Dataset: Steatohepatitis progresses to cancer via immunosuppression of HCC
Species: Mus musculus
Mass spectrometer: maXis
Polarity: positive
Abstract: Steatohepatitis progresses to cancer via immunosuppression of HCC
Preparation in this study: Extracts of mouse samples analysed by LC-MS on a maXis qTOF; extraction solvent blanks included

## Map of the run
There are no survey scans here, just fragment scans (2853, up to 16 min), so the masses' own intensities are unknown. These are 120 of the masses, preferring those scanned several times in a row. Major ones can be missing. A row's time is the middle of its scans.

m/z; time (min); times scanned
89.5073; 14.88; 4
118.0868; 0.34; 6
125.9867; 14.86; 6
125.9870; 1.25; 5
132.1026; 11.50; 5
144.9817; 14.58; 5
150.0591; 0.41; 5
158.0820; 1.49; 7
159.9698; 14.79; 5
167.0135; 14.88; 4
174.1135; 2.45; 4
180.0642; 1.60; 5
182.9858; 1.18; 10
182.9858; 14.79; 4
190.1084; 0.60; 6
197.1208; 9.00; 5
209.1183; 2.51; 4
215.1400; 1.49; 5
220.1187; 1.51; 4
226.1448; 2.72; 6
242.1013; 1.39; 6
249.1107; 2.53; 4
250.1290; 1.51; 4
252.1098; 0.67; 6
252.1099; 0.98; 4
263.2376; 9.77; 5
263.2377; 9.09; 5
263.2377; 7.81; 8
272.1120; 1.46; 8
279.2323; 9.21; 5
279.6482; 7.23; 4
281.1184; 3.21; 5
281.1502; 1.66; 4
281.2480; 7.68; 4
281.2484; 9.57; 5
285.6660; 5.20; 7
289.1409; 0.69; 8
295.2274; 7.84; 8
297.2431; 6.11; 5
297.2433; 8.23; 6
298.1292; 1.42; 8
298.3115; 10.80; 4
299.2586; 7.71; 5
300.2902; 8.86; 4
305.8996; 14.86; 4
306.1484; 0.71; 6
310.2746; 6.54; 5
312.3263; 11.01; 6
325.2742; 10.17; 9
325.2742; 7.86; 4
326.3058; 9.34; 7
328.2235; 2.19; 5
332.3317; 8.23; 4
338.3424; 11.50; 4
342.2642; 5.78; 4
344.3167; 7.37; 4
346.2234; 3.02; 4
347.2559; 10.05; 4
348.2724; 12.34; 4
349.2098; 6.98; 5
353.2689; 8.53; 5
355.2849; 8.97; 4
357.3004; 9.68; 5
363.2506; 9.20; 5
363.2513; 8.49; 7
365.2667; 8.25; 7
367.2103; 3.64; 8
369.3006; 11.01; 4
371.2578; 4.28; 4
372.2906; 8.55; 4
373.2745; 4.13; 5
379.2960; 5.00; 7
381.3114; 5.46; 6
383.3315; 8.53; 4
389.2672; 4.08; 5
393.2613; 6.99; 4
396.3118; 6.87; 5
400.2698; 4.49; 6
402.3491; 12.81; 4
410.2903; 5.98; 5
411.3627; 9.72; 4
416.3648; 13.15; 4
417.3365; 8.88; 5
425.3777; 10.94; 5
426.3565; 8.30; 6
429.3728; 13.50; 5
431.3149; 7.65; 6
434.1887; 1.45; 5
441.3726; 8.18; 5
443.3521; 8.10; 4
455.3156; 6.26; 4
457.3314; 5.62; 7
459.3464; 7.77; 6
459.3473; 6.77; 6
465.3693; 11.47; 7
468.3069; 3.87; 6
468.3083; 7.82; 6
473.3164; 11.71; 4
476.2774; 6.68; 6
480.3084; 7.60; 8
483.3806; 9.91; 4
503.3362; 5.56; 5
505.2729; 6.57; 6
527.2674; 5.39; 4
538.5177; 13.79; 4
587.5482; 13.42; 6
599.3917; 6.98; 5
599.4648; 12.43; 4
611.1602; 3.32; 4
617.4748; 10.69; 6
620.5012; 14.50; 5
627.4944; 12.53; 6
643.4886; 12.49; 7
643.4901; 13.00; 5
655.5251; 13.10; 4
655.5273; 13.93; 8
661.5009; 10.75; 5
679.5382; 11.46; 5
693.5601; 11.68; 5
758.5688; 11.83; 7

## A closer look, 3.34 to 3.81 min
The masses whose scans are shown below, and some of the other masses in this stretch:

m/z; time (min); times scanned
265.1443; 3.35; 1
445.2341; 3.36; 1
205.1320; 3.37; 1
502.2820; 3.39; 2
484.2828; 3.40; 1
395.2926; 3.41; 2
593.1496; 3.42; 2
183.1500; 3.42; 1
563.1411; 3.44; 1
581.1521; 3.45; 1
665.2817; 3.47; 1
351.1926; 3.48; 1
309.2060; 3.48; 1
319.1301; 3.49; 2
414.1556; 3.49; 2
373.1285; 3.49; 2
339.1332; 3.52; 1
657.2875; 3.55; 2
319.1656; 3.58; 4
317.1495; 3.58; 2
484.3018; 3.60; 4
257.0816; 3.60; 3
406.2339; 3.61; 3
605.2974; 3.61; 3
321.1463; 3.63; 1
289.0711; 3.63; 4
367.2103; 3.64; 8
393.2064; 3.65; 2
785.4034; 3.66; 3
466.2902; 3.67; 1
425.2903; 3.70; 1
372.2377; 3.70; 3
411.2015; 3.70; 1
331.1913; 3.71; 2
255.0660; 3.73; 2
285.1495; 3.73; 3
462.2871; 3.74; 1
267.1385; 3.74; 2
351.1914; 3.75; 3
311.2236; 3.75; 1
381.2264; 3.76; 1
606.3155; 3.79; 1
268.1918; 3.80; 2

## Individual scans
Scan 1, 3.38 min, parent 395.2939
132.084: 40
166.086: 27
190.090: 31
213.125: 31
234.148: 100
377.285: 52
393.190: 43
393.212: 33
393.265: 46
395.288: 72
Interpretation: Mass differences fit H2O to 377.285.

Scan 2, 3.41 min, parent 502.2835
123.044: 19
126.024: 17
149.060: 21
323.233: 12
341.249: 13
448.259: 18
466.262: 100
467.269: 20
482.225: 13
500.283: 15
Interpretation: Tentatively CC(CC(=O)NCCS(=O)(=O)O)C1CCC2C3C(O)CC4CC(O)CCC4(C)C3CC(O)C12C or a related isomer (C25H43NO7S, [M+H]+). (p = 0.58). Likely class: Steroids and steroid derivatives.
Assigned peaks: 123.044 C7H7O2+ | 149.060 C9H9O2+ | 341.249 C23H33O2+ | 466.262 C25H40NO5S+ (2 H2O lost) | 467.269 C25H41NO5S+•
Ranked candidates for C25H43NO7S [M+H]+: CC(CC(=O)NCCS(=O)(=O)O)C1CCC2C3C(O)CC4CC(O)CCC4(C)C3CC(O)C12C, p=0.19 | CC12CCC(O)CC1CC(O)C1C2CC(O)C2(C)C(CCCC(=O)NCCS(=O)(=O)O)CCC12, p=0.11 | COC(=O)CCC(C)C1CCC2C3C(NS(=O)(=O)O)C(O)C4CC(O)CCC4(C)C3CCC12C, p=0.04 | CC(CCC(=O)NCS(=O)(=O)O)C1CCC2C3C(O)CC4CC(O)CCC4(C)C3CC(O)C12C, p=0.04 | other, p=0.62

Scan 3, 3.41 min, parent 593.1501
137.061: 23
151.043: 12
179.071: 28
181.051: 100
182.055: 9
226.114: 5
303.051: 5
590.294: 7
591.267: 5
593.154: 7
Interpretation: Tentative composition C27H29O15+. A better scan would help confirm this. (p = 0.73).
Assigned peaks: 137.061 C8H9O2+ | 179.071 C10H11O3+ | 181.051 C9H9O4+ | 303.051 C15H11O7+ | 593.154 C27H29O15+ (precursor)

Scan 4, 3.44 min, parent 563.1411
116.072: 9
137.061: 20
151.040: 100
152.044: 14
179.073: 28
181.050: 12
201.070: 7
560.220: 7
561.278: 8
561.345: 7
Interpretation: Fragments with one fitting formula: 116.072 C5H10NO2+.

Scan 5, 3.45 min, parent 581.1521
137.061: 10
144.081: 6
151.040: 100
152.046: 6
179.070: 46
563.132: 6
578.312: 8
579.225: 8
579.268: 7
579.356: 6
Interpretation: Fragments with one fitting formula: 144.081 C10H10N+, 137.061 C8H9O2+.

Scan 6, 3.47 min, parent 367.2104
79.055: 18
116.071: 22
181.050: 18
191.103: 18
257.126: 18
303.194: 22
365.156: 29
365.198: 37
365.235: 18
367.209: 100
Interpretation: Mass differences fit CH2O2 + H2O to 303.194. Fragments with one fitting formula: 116.071 C5H10NO2+, 79.055 C6H7+.

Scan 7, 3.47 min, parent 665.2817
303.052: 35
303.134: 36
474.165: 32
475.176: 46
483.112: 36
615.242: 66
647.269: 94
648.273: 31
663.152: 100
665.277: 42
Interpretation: Mass differences fit H2O to 647.269.

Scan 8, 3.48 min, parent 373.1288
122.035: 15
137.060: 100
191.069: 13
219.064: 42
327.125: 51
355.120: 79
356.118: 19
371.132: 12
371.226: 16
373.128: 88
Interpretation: Likely formula C20H20O7 ([M+H]+, ion C20H21O7+). A better scan would help confirm this. (p = 0.71).
Assigned peaks: 137.060 C8H9O2+ | 327.125 C19H19O5+ (CH2O2 lost) | 355.120 C20H19O6+ (H2O lost) | 373.128 C20H21O7+ (precursor)
Ranked candidates for C20H20O7 [M+H]+: COc1cc(C2OC(=O)C3C(c4ccc(O)c(OC)c4)OCC23)ccc1O, p=0.09 | COc1cc(O)cc(C2OC(=O)C3C(c4cc(O)cc(OC)c4)OCC23)c1, p=0.04 | other, p=0.87

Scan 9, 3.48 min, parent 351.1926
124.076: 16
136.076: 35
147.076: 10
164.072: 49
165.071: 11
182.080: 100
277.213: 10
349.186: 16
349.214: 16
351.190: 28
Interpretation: Tentative composition C18H27N2O5+. A better scan would help confirm this.

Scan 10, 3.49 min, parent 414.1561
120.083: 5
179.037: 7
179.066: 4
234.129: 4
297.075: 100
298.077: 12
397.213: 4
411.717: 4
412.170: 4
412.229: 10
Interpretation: Tentative composition C22H24NO7+. Another ion of the same compound would help confirm this. (p = 0.70).
Assigned peaks: 297.075 C17H13O5+ (C5H11NO2 lost)

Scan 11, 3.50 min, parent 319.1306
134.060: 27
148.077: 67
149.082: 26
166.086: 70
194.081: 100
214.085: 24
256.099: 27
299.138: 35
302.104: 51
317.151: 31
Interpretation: Composition C16H19N2O5+; not identified further. A better scan would help confirm this. (p = 0.95).
Assigned peaks: 134.060 C8H8NO+ (C8H11NO4 lost) | 166.086 C9H12NO2+ (C7H7NO3 lost) | 194.081 C10H12NO3+ (C6H7NO2 lost) | 214.085 C10H14O5+• | 256.099 C15H14NO3+ (CH5NO2 lost) | 302.104 C16H16NO5+ (NH3 lost)

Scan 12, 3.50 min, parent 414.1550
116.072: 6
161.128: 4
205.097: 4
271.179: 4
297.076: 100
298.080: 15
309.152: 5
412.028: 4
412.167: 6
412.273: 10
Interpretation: Tentative composition C22H24NO7+. (p = 0.61).
Assigned peaks: 297.076 C17H13O5+ (C5H11NO2 lost)

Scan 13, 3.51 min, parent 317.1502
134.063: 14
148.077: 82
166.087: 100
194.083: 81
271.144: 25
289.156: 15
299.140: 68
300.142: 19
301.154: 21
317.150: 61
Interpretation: Composition C17H21N2O4+; not identified further. (p = 0.99).
Assigned peaks: 148.077 C9H10NO+ (C8H11NO3 lost) | 166.087 C9H12NO2+ (C8H9NO2 lost) | 194.083 C10H12NO3+ (C7H9NO lost) | 271.144 C16H19N2O2+ (CH2O2 lost) | 289.156 C16H21N2O3+ (CO lost) | 299.140 C17H19N2O3+ (H2O lost) | 317.150 C17H21N2O4+ (precursor)

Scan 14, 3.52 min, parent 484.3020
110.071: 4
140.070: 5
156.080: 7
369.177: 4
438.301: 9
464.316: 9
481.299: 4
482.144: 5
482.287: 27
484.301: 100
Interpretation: Fragments with one fitting formula: 156.080 C11H10N+, 110.071 C5H8N3+. Often a marker: 110.071 (histidine immonium); isomers are possible.

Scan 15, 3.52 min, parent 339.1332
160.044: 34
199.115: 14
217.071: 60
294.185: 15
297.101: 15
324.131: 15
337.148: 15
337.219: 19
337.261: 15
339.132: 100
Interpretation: Composition C17H20N2NaO4+; not identified further. Another ion of the same compound would help confirm this.

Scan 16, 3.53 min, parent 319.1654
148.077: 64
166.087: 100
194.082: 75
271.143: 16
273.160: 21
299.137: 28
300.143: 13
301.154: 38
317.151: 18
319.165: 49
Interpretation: Likely formula C17H22N2O4 ([M+H]+, ion C17H23N2O4+). (p = 0.93).
Assigned peaks: 148.077 C9H10NO+ (C8H13NO3 lost) | 166.087 C9H12NO2+ (C8H11NO2 lost) | 194.082 C10H12NO3+ (C7H11NO lost) | 271.143 C16H19N2O2+ (CH4O2 lost) | 273.160 C16H21N2O2+ (CH2O2 lost) | 301.154 C17H21N2O3+ (H2O lost) | 319.165 C17H23N2O4+ (precursor)

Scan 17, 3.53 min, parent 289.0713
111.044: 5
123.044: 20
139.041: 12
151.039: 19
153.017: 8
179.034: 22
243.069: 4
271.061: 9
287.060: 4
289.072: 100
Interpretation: Likely formula C15H12O6 ([M+H]+, ion C15H13O6+). (p = 0.95).
Assigned peaks: 111.044 C6H7O2+ (C9H6O4 lost) | 123.044 C7H7O2+ (C8H6O4 lost) | 151.039 C8H7O3+ (C7H6O3 lost) | 179.034 C9H7O4+ (C6H6O2 lost) | 271.061 C15H11O5+ (H2O lost) | 289.072 C15H13O6+ (precursor)

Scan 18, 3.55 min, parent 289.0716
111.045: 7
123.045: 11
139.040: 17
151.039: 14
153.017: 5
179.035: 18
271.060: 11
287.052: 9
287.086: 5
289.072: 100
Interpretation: Likely formula C15H12O6 ([M+H]+, ion C15H13O6+).

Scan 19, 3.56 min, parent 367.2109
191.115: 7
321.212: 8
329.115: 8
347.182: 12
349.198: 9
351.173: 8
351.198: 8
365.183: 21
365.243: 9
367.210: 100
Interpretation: Tentative composition C20H31O6+. A better scan would help confirm this.

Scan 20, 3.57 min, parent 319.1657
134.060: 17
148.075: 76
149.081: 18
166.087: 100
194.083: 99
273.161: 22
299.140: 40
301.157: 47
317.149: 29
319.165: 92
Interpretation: Likely formula C17H22N2O4 ([M+H]+, ion C17H23N2O4+). (p = 0.93).
Assigned peaks: 134.060 C8H8NO+ (C9H15NO3 lost) | 148.075 C9H10NO+ (C8H13NO3 lost) | 166.087 C9H12NO2+ (C8H11NO2 lost) | 273.161 C16H21N2O2+ (CH2O2 lost) | 301.157 C17H21N2O3+ (H2O lost) | 319.165 C17H23N2O4+ (precursor)

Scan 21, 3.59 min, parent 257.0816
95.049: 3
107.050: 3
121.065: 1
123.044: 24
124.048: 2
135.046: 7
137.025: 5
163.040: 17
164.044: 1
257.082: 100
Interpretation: [M+H]+ of C15H12O4. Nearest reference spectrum Dihydrodaidzein, O=C1c2ccc(O)cc2OCC1c1ccc(O)cc1; the fit is partial, so an isomer is as likely.
Assigned peaks: 95.049 C6H7O+ (C9H6O3 lost) | 107.050 C7H7O+ (C8H6O3 lost) | 121.065 C8H9O+ (C7H4O3 lost) | 123.044 C7H7O2+ (C8H6O2 lost) | 163.040 C9H7O3+ (C6H6O lost) | 257.082 C15H13O4+ (precursor)

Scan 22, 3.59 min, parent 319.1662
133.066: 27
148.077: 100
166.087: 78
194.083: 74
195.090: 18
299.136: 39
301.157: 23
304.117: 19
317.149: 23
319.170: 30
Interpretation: Tentative composition C17H23N2O4+. A better scan would help confirm this. Much of the strong signal is not assigned to this ion.

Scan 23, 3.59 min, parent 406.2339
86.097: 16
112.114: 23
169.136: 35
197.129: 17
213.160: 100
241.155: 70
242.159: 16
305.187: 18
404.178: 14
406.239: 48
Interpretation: Likely formula C21H31N3O5 ([M+H]+, ion C21H32N3O5+). (p = 0.77). Likely class: Carboxylic acids and derivatives.
Assigned peaks: 86.097 C5H12N+ | 197.129 C10H17N2O2+ | 213.160 C11H21N2O2+ (C10H11NO3 lost) | 241.155 C12H21N2O3+ (C9H11NO2 lost) | 305.187 C17H25N2O3+ (C4H7NO2 lost) | 406.239 C21H32N3O5+ (precursor)
Ranked candidates for C21H31N3O5 [M+H]+: CC(=O)NC(C(=O)NC(C(=O)NC(Cc1ccccc1)C(=O)O)C(C)C)C(C)C, p=0.09 | CCC(C)C(NC(=O)C(=O)CCCCN)C(=O)NC(Cc1ccccc1)C(=O)O (in silico), p=0.03 | CC(C)CC(NC(=O)C(=O)CCCCN)C(=O)NC(Cc1ccccc1)C(=O)O (in silico), p=0.03 | other, p=0.85

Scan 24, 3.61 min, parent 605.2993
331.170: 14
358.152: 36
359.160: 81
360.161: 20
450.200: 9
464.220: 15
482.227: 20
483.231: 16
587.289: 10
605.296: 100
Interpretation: Tentative composition C33H41N4O7+. A better scan would help confirm this. (p = 0.87).
Assigned peaks: 331.170 C23H23O2+ | 358.152 C19H22N2O5+• | 359.160 C19H23N2O5+ | 464.220 C26H30N3O5+ (C7H11NO2 lost) | 482.227 C26H32N3O6+ (C7H9NO lost) | 483.231 C30H31N2O4+ (C3H10N2O3 lost) | 587.289 C33H39N4O6+ (H2O lost) | 605.296 C33H41N4O7+ (precursor)

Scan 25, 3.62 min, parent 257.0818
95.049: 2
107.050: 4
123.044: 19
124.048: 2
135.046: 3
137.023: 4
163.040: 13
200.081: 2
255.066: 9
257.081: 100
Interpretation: Formula C15H12O4, ion [M+H]+. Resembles Dihydrodaidzein (O=C1c2ccc(O)cc2OCC1c1ccc(O)cc1) but not peak for peak; possibly an isomer. Belongs to Phenylpropanoids and polyketides > Isoflavonoids.
Assigned peaks: 95.049 C6H7O+ (C9H6O3 lost) | 107.050 C7H7O+ (C8H6O3 lost) | 123.044 C7H7O2+ (C8H6O2 lost) | 137.023 C7H5O3+ (C8H8O lost) | 163.040 C9H7O3+ (C6H6O lost) | 257.081 C15H13O4+ (precursor)

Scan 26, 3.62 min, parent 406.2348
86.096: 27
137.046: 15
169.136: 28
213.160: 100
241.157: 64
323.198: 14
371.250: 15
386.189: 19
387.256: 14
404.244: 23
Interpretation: Fragments with one fitting formula: 86.096 C5H12N+.

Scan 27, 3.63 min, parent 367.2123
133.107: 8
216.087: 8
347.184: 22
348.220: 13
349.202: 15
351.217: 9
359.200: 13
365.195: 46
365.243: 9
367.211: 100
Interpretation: Tentative composition C20H31O6+.

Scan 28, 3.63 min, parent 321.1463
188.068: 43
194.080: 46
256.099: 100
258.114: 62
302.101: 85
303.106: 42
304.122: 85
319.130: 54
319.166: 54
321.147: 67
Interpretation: Tentative composition C16H21N2O5+. A better scan would help confirm this.

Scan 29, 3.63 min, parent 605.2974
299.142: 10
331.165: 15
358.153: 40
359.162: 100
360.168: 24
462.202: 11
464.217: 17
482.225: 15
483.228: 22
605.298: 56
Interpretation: Likely formula C33H40N4O7 ([M+H]+, ion C33H41N4O7+). (p = 0.73). Likely class: Tetrapyrroles and derivatives.
Assigned peaks: 299.142 C20H17N3+• | 331.165 C18H23N2O4+ | 358.153 C19H22N2O5+• | 359.162 C19H23N2O5+ | 462.202 C26H28N3O5+ (C7H13NO2 lost) | 464.217 C26H30N3O5+ (C7H11NO2 lost) | 605.298 C33H41N4O7+ (precursor)

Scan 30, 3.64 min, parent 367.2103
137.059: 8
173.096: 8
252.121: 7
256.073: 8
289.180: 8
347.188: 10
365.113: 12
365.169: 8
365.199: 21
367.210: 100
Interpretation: Tentative composition C20H31O6+. A better scan would help confirm this.

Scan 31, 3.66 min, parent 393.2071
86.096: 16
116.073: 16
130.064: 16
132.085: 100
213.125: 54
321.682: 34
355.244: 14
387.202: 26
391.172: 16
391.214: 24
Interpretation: Fragments with one fitting formula: 86.096 C5H12N+. Often a marker: 86.096 (leucine or isoleucine immonium); isomers are possible.

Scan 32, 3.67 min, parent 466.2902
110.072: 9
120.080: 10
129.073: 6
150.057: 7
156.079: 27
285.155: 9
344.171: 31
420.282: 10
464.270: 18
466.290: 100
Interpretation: Fragments with one fitting formula: 120.080 C8H10N+. Often a marker: 120.080 (phenylalanine immonium); isomers are possible.

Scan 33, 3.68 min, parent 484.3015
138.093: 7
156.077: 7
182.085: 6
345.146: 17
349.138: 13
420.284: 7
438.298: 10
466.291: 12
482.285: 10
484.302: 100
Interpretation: Mass differences fit H2O to 466.291, CH2O2 to 438.298, CH2O2 + H2O to 420.284. Fragments with one fitting formula: 156.077 C6H10N3O2+.

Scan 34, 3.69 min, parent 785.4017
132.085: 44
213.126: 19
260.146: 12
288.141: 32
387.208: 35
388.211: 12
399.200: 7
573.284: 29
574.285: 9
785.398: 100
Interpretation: Unassigned.

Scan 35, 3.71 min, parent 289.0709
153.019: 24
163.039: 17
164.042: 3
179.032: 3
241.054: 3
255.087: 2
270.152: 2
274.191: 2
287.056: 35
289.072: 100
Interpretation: Likely formula C15H12O6 ([M+H]+, ion C15H13O6+). (p = 0.77).
Assigned peaks: 153.019 C7H5O4+ (C8H8O2 lost) | 163.039 C9H7O3+ (C6H6O3 lost) | 289.072 C15H13O6+ (precursor)
Ranked candidates for C15H12O6 [M+H]+: Okanin, O=C(C=Cc1ccc(O)c(O)c1)c1ccc(O)c(O)c1O, p=0.34 | Eriodictyol, O=C1CC(c2ccc(O)c(O)c2)Oc2cc(O)cc(O)c21, p=0.09 | 2',3,4,4',6'-pentahydroxychalcone, O=C(C=Cc1ccc(O)c(O)c1)c1c(O)cc(O)cc1O, p=0.04 | Isookanin, O=C1CC(c2ccc(O)c(O)c2)Oc2c1ccc(O)c2O, p=0.04 | other, p=0.49

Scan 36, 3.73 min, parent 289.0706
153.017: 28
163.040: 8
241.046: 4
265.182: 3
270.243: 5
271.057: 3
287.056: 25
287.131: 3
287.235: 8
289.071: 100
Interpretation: Composition C15H13O6+; not identified further.

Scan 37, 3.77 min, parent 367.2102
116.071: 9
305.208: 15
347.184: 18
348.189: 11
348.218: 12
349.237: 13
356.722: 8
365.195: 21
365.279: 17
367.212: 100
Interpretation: Tentative composition C20H31O6+. A better scan would help confirm this.

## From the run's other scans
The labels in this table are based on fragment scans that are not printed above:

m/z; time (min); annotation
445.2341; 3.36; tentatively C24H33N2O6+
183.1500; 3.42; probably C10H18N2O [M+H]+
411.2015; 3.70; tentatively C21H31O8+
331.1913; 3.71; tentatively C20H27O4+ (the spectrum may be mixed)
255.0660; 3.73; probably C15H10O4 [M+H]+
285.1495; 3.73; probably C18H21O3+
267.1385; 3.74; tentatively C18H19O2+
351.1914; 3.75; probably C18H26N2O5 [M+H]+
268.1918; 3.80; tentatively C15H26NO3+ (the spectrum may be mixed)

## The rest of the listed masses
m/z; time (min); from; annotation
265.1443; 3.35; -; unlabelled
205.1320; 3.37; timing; probably [M+Na]+ of the molecule that gives 183.1500 (C10H18N2O)
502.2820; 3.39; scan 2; tentatively CC(CC(=O)NCCS(=O)(=O)O)C1CCC2C3C(O)CC4CC(O)CCC4(C)C3CC(O)C12C or an isomer, C25H43NO7S [M+H]+
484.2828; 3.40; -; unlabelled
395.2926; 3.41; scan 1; unlabelled
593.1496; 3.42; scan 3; tentatively C27H29O15+
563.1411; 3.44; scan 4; unlabelled
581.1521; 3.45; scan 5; unlabelled
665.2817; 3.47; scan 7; unlabelled
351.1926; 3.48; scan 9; tentatively C18H27N2O5+
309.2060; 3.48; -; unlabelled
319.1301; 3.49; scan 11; probably C16H19N2O5+
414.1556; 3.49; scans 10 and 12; tentatively C22H24NO7+
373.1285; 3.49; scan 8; probably C20H20O7 [M+H]+
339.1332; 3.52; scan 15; probably C17H20N2NaO4+
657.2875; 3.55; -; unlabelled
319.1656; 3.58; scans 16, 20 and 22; probably C17H22N2O4 [M+H]+
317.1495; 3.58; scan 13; C17H21N2O4+
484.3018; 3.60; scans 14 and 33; unlabelled
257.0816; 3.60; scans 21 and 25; tentatively Dihydrodaidzein or an isomer, C15H12O4 [M+H]+
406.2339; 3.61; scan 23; probably C21H31N3O5 [M+H]+
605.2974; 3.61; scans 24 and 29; probably C33H40N4O7 [M+H]+
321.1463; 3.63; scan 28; tentatively C16H21N2O5+
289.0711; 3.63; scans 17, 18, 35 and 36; probably C15H12O6 [M+H]+
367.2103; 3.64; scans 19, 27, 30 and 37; tentatively C20H31O6+
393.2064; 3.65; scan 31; unlabelled
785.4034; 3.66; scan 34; unlabelled
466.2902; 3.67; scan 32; unlabelled
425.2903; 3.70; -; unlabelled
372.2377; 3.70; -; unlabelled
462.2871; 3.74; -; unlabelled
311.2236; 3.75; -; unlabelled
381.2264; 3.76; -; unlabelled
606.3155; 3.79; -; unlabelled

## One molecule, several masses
- At 3.42 min, 2 masses probably come from one molecule, C10H18N2O: 183.1500 [M+H]+ and 205.1320 [M+Na]+.